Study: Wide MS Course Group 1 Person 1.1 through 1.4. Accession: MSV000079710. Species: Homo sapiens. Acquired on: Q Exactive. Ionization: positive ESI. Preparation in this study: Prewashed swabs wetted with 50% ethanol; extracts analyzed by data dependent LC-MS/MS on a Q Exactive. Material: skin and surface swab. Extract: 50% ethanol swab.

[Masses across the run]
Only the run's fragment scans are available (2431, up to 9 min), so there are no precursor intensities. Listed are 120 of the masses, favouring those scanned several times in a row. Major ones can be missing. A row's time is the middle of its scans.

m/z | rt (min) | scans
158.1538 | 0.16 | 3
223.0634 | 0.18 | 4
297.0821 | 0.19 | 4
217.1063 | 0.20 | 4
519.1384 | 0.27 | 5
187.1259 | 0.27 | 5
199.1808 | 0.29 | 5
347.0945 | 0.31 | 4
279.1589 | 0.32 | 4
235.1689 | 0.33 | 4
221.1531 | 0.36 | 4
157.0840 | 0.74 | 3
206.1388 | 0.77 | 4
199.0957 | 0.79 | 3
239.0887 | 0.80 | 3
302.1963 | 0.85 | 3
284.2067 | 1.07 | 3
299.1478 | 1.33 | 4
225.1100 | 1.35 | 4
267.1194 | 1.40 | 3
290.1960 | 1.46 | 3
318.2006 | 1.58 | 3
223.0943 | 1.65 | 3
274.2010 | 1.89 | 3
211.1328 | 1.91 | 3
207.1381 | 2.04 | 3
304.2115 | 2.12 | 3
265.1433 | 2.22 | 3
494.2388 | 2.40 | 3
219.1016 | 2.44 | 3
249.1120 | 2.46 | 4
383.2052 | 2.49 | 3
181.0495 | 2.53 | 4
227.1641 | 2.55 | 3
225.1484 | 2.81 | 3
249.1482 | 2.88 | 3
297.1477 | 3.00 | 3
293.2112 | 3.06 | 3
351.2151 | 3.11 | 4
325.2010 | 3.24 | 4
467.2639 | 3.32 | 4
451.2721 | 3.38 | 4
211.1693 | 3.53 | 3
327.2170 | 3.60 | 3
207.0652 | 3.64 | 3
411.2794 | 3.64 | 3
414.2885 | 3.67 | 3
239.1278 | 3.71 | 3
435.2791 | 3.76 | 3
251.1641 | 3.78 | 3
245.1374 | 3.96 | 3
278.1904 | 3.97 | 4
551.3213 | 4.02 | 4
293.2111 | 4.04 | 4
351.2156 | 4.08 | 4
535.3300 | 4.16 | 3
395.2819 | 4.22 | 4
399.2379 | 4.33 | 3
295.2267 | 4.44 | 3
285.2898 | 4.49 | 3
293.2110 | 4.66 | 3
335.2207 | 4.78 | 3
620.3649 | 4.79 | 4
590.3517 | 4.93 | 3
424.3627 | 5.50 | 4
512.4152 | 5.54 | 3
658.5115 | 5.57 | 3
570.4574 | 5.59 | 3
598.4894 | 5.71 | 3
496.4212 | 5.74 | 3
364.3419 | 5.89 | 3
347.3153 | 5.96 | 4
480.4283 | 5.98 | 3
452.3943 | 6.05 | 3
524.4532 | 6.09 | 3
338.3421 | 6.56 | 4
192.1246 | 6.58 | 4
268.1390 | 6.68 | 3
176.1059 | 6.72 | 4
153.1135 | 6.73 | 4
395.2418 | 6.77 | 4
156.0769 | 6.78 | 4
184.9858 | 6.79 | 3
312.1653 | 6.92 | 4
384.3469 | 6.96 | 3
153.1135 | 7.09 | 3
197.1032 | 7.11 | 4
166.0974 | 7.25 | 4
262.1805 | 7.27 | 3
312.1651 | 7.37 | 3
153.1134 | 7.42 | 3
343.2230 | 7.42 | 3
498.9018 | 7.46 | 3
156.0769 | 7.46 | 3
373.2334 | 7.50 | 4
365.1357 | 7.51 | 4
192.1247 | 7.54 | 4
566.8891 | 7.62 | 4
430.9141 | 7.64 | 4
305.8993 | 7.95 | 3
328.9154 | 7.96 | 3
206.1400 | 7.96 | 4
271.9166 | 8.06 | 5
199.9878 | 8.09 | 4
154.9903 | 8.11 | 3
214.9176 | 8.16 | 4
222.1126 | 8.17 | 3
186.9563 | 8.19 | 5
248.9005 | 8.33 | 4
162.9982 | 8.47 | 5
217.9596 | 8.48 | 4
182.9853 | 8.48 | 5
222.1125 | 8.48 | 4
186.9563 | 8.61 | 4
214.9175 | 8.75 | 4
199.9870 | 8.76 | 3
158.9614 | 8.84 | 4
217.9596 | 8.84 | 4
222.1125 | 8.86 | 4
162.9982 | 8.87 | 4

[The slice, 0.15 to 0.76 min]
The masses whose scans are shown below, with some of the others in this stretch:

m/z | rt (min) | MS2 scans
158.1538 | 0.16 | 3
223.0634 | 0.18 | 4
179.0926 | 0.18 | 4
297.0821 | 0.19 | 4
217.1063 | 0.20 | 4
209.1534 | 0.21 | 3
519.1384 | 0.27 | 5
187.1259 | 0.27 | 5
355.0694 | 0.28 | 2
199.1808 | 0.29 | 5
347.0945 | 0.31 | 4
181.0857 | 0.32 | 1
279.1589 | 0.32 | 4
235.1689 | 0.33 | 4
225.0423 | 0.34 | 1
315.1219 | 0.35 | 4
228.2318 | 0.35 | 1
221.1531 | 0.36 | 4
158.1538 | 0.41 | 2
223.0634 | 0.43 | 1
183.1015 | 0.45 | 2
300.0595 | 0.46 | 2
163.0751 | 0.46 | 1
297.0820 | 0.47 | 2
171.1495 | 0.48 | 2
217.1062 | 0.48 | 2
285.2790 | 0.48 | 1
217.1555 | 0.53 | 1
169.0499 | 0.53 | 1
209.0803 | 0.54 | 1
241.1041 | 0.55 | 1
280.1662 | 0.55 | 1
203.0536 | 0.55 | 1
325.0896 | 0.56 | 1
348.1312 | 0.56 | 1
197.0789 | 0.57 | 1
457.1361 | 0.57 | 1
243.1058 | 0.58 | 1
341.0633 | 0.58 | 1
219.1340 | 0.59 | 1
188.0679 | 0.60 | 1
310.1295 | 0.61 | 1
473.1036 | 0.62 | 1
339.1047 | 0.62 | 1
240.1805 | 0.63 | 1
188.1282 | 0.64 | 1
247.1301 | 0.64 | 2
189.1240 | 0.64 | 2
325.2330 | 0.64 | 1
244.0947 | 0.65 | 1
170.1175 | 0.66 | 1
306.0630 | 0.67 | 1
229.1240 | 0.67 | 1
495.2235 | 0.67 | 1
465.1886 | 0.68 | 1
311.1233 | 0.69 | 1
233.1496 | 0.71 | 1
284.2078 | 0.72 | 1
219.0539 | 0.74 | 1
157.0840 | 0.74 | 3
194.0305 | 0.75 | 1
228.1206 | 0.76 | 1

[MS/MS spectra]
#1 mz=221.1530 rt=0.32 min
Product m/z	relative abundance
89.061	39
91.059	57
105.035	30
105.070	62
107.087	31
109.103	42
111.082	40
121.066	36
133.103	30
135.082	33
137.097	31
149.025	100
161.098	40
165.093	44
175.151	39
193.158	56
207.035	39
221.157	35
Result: Likely formula C14H20O2 ([M+H]+, ion C14H21O2+).

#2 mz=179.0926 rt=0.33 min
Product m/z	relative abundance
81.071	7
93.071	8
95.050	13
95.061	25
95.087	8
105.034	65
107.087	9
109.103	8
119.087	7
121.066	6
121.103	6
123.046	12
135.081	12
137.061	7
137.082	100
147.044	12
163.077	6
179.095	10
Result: Ion formula probably C8H11N4O+. A better scan would help confirm this.
Peak assignments:
  95.050: C6H7O+
  95.061: C5H7N2+
  137.082: C6H9N4+
  179.095: C8H11N4O+ (precursor)

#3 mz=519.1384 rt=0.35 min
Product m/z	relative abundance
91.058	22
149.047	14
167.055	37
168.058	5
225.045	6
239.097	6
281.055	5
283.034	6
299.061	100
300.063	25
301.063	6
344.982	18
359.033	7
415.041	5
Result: Likely siloxane background ion.

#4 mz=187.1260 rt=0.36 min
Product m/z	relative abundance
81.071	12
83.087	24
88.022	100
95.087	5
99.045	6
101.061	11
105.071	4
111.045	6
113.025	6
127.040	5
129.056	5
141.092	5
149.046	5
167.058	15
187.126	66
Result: Likely 3-cyclohexyl-1,1-dimethylthiourea, CN(C)C(=S)NC1CCCCC1 (C9H18N2S, [M+H]+). A better scan would help confirm this.
Structure candidates for C9H18N2S [M+H]+, most likely first:
  73% 3-cyclohexyl-1,1-dimethylthiourea, CN(C)C(=S)NC1CCCCC1
  27% not listed
Peak assignments:
  88.022: C3H6NS+
  187.126: C9H19N2S+ (precursor)

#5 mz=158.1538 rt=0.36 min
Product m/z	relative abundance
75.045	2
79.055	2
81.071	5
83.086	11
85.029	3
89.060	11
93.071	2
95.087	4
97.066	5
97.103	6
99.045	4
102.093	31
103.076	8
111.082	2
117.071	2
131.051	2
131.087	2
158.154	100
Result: Ion formula probably C9H20NO+.

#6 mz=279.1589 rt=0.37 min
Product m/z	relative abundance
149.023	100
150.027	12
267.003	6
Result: Tentatively Dibutyl phthalate, CCCCOC(=O)c1ccccc1C(=O)OCCCC or a related isomer (C16H22O4, [M+H]+).
Peak assignments:
  149.023: C8H5O3+

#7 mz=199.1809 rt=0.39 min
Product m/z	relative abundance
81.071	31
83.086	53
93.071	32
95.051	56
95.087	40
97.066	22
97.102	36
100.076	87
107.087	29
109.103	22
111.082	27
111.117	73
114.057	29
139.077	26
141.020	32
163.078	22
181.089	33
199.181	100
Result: Ion formula probably C11H23N2O+. Another ion of the same compound would help confirm this.

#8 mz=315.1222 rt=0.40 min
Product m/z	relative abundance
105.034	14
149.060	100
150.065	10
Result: Tentatively Diethylene glycol dibenzoate, O=C(OCCOCCOC(=O)c1ccccc1)c1ccccc1 (C18H18O5, [M+H]+).
Structure candidates for C18H18O5 [M+H]+, most likely first:
  52% Diethylene glycol dibenzoate, O=C(OCCOCCOC(=O)c1ccccc1)c1ccccc1
  48% not listed
Peak assignments:
  105.034: C7H5O+
  149.060: C9H9O2+

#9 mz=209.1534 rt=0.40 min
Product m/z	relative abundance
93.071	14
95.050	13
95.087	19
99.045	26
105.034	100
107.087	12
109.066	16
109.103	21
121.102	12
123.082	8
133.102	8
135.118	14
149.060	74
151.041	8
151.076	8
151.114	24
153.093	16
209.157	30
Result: Ion formula C13H21O2+; adduct and structure open.

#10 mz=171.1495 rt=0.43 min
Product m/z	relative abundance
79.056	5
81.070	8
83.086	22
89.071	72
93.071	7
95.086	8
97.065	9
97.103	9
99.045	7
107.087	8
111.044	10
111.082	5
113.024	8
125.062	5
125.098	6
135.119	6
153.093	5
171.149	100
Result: Likely formula C9H18N2O ([M+H]+, ion C9H19N2O+).
Structure candidates for C9H18N2O [M+H]+, most likely first:
  24% 3-Cyclohexyl-1,1-dimethylurea, CN(C)C(=O)NC1CCCCC1
  5% 1-Cyclohexyl-3-ethylurea, CCNC(=O)NC1CCCCC1
  71% not listed
Peak assignments:
  81.070: C6H9+
  83.086: C6H11+
  89.071: C3H9N2O+
  95.086: C7H11+
  97.065: C6H9O+
  171.149: C9H19N2O+ (precursor)

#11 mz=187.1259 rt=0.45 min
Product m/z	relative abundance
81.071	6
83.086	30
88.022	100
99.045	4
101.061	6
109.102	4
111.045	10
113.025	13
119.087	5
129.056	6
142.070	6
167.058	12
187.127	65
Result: Likely 3-cyclohexyl-1,1-dimethylthiourea, CN(C)C(=S)NC1CCCCC1 (C9H18N2S, [M+H]+). A better scan would help confirm this.
Structure candidates for C9H18N2S [M+H]+, most likely first:
  71% 3-cyclohexyl-1,1-dimethylthiourea, CN(C)C(=S)NC1CCCCC1
  29% not listed
Peak assignments:
  83.086: C6H11+
  88.022: C3H6NS+
  187.127: C9H19N2S+ (precursor)

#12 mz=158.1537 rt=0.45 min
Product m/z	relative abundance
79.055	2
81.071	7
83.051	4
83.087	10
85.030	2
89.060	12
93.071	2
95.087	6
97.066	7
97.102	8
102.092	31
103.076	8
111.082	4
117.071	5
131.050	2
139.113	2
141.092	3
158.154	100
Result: Likely formula C9H19NO ([M+H]+, ion C9H20NO+).

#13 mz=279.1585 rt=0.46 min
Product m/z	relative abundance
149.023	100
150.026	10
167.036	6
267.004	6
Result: Tentatively Dibutyl phthalate, CCCCOC(=O)c1ccccc1C(=O)OCCCC or a related isomer (C16H22O4, [M+H]+). A better scan would help confirm this.
Peak assignments:
  149.023: C8H5O3+

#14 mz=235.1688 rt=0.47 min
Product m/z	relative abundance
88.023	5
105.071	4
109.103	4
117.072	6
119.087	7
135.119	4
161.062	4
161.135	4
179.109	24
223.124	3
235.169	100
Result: Ion formula C15H23O2+; adduct and structure open. A better scan would help confirm this.

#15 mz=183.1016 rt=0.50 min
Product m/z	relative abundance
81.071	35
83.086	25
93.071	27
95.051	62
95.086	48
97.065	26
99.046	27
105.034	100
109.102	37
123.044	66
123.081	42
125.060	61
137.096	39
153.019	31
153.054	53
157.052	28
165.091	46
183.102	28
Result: Likely formula C10H14O3 ([M+H]+, ion C10H15O3+).
Peak assignments:
  81.071: C6H9+
  83.086: C6H11+
  95.086: C7H11+
  97.065: C6H9O+
  105.034: C7H5O+
  109.102: C8H13+
  123.044: C7H7O2+
  125.060: C7H9O2+
  137.096: C9H13O+
  153.054: C8H9O3+
  165.091: C10H13O2+
  183.102: C10H15O3+ (precursor)

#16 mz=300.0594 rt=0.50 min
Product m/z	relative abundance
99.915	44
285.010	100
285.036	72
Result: Likely siloxane background ion. A better scan would help confirm this.

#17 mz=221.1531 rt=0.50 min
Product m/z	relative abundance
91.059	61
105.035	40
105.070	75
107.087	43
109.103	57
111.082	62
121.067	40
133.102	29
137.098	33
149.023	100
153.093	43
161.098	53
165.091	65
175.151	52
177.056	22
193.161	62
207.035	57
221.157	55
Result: Possibly a dimer of the ion at 111.082. Neutral losses: C4H8 to 165.091. Fragments with one fitting formula: 105.070 C8H9+.

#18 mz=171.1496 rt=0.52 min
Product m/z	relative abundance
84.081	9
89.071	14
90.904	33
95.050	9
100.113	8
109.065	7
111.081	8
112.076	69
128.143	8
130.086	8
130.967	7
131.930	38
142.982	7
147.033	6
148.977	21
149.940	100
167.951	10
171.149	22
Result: Ion formula probably C9H19N2O+. A better scan would help confirm this. Much of the strong signal is not assigned to this ion.

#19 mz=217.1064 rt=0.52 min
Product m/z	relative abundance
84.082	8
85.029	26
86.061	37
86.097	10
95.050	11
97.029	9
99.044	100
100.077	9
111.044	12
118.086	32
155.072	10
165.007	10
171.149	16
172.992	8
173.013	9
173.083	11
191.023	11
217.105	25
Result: Ion formula probably C10H17O5+. Another ion of the same compound would help confirm this.
Peak assignments:
  85.029: C4H5O2+
  95.050: C6H7O+
  97.029: C5H5O2+
  99.044: C5H7O2+
  111.044: C6H7O2+
  217.105: C10H17O5+ (precursor)

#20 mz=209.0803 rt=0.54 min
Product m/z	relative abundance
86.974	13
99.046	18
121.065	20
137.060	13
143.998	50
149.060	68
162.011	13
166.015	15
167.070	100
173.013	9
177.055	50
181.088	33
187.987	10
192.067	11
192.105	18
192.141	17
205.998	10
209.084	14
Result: Ion formula C11H13O4+; adduct and structure open.
Peak assignments:
  121.065: C8H9O+
  137.060: C8H9O2+
  149.060: C9H9O2+
  167.070: C9H11O3+
  177.055: C10H9O3+

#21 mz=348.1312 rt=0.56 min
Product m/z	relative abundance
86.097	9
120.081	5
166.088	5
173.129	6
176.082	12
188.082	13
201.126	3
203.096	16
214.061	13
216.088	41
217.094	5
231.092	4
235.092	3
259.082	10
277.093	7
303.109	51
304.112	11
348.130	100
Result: Kinetin Riboside, OCC1OC(n2cnc3c(NCc4ccco4)ncnc32)C(O)C1O or a close isomer (C15H17N5O5, [M+H]+).
Structure candidates for C15H17N5O5 [M+H]+, most likely first:
  48% Kinetin Riboside, OCC1OC(n2cnc3c(NCc4ccco4)ncnc32)C(O)C1O
  6% CC#Cc1nc(N)c2c(C(N)=O)cn(C3OC(CO)C(O)C3O)c2n1
  46% not listed
Peak assignments:
  86.097: C5H12N+
  120.081: C8H10N+
  176.082: C9H10N3O+
  188.082: C10H10N3O+
  214.061: C11H8N3O2+
  216.088: C10H10N5O+
  259.082: C12H11N4O3+
  277.093: C12H13N4O4+
  303.109: C14H15N4O4+
  348.130: C15H18N5O5+ (precursor)

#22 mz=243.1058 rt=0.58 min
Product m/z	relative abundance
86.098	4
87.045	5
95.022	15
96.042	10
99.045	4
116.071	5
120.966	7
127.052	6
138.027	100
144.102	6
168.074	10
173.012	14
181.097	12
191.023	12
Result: Neutral losses: C2H5NO2 to 168.074.

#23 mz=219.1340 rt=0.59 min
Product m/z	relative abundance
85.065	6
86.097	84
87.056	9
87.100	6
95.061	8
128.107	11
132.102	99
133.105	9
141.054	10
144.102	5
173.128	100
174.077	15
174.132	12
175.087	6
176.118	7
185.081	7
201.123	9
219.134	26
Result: C9H18N2O4, [M+H]+: Serylleucine or an isomer (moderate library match). CC(C)CC(NC(=O)C(N)CO)C(=O)O.
Peak assignments:
  86.097: C5H12N+
  87.056: C3H7N2O+
  132.102: C6H14NO2+
  173.128: C8H17N2O2+
  201.123: C9H17N2O3+
  219.134: C9H19N2O4+ (precursor)

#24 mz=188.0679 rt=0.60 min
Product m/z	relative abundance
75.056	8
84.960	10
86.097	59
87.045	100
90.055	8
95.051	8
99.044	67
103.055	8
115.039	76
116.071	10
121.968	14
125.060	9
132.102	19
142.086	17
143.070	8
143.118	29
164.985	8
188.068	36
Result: Likely Phenylalanine, NC(Cc1ccccc1)C(=O)O (C9H11NO2, [M+Na]+). Another ion of the same compound would help confirm this.
Peak assignments:
  87.045: C4H7O2+
  90.055: C3H8NO2+
  99.044: C5H7O2+
  103.055: C8H7+
  115.039: C6H6NNa+•
  116.071: C5H10NO2+
  125.060: C7H9O2+
  188.068: C9H11NNaO2+ (precursor)

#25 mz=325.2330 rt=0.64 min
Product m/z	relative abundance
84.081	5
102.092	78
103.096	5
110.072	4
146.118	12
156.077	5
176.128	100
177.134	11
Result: Tentative formulas, best first: C14H33N2O6+ 0.09. Fragments with one fitting formula: 146.118 C7H16NO2+, 102.092 C5H12NO+, 84.081 C5H10N+.

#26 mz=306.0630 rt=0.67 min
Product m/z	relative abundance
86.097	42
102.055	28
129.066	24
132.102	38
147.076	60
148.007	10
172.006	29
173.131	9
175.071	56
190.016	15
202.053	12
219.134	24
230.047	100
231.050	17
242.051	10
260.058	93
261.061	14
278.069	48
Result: Tentative formulas, best first: C14H13ClN3O3+ 0.12. Neutral losses: CO to 278.069, CH2O2 to 260.058. Fragments with one fitting formula: 132.102 C6H14NO2+, 102.055 C4H8NO2+, 86.097 C5H12N+. Possible markers: 86.097 (leucine or isoleucine immonium).

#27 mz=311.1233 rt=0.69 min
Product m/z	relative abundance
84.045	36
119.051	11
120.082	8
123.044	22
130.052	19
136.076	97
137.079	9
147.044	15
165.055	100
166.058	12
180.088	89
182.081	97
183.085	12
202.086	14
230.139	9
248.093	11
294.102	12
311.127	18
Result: Formula C14H18N2O6, ion [M+H]+. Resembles Glutamyltyrosine (NC(CCC(O)=NC(Cc1ccc(O)cc1)C(=O)O)C(=O)O) but not peak for peak; possibly an isomer. Alternative with the same formula: alpha-Glutamyl-Tyrosine (NC(CCC(=O)O)C(O)=NC(Cc1ccc(O)cc1)C(=O)O).
Peak assignments:
  84.045: C4H6NO+
  123.044: C7H7O2+
  136.076: C8H10NO+
  147.044: C9H7O2+
  165.055: C9H9O3+
  182.081: C9H12NO3+
  202.086: C12H12NO2+
  248.093: C13H14NO4+
  311.127: C14H19N2O6+ (precursor)

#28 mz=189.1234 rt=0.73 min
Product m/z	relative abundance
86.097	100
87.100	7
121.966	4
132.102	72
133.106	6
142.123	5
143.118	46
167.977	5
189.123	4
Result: Ion formula C8H17N2O3+; adduct and structure open.
Peak assignments:
  86.097: C5H12N+
  132.102: C6H14NO2+
  143.118: C7H15N2O+
  189.123: C8H17N2O3+ (precursor)

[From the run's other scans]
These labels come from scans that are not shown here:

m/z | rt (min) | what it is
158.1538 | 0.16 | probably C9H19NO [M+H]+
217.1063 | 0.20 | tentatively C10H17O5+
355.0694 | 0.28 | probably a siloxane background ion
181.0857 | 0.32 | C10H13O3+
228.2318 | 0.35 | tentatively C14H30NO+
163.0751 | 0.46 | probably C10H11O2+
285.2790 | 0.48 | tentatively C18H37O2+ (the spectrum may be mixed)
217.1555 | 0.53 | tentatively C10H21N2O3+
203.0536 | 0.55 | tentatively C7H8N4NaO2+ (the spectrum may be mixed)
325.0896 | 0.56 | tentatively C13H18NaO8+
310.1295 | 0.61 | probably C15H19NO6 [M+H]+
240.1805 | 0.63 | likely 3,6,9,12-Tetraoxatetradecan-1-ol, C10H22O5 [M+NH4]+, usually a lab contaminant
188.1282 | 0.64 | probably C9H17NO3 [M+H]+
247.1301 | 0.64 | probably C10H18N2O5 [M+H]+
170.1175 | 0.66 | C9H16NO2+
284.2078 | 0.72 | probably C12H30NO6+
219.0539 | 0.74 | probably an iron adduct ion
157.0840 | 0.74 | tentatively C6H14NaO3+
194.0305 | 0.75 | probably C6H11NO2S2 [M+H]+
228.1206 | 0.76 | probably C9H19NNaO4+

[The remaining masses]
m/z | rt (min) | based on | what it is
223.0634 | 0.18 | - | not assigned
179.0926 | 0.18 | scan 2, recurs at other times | tentatively C8H11N4O+ (perhaps background, or a peak's tail)
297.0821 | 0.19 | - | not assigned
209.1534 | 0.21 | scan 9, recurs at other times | probably C13H21O2+ (perhaps background, or a peak's tail)
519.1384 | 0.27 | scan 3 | probably a siloxane background ion
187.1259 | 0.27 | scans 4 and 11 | likely 3-cyclohexyl-1,1-dimethylthiourea, C9H18N2S [M+H]+
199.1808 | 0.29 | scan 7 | tentatively C11H23N2O+
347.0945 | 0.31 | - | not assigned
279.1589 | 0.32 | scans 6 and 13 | tentatively Dibutyl phthalate or an isomer, C16H22O4 [M+H]+, usually a lab contaminant
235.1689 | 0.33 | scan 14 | probably C15H23O2+
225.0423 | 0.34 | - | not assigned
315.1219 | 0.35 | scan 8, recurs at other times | tentatively Diethylene glycol dibenzoate, C18H18O5 [M+H]+, usually a lab contaminant (perhaps background, or a peak's tail)
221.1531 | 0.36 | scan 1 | probably C14H20O2 [M+H]+
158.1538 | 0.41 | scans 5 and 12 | probably C9H19NO [M+H]+
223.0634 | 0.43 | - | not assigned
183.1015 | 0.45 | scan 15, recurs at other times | probably C10H14O3 [M+H]+ (perhaps background, or a peak's tail)
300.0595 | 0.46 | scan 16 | probably a siloxane background ion
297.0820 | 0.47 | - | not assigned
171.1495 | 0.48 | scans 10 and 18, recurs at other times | probably C9H18N2O [M+H]+ (perhaps background, or a peak's tail)
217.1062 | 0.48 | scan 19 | tentatively C10H17O5+
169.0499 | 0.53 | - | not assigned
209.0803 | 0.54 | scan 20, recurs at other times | C11H13O4+ (perhaps background, or a peak's tail)
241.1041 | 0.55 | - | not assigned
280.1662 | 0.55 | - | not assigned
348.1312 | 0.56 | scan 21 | Kinetin Riboside or an isomer, C15H17N5O5 [M+H]+
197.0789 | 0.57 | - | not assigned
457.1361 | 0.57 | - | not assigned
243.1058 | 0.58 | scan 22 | not assigned
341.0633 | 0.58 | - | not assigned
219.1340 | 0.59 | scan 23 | tentatively Serylleucine or an isomer, C9H18N2O4 [M+H]+
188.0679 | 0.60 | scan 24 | likely Phenylalanine, C9H11NO2 [M+Na]+
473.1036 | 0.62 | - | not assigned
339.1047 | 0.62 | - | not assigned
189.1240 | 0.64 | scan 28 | C8H17N2O3+
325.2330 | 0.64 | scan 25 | not assigned
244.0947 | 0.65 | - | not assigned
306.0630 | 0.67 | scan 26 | not assigned
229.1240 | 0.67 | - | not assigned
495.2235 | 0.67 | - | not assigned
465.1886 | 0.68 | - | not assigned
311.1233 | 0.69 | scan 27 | tentatively Glutamyltyrosine or an isomer, C14H18N2O6 [M+H]+
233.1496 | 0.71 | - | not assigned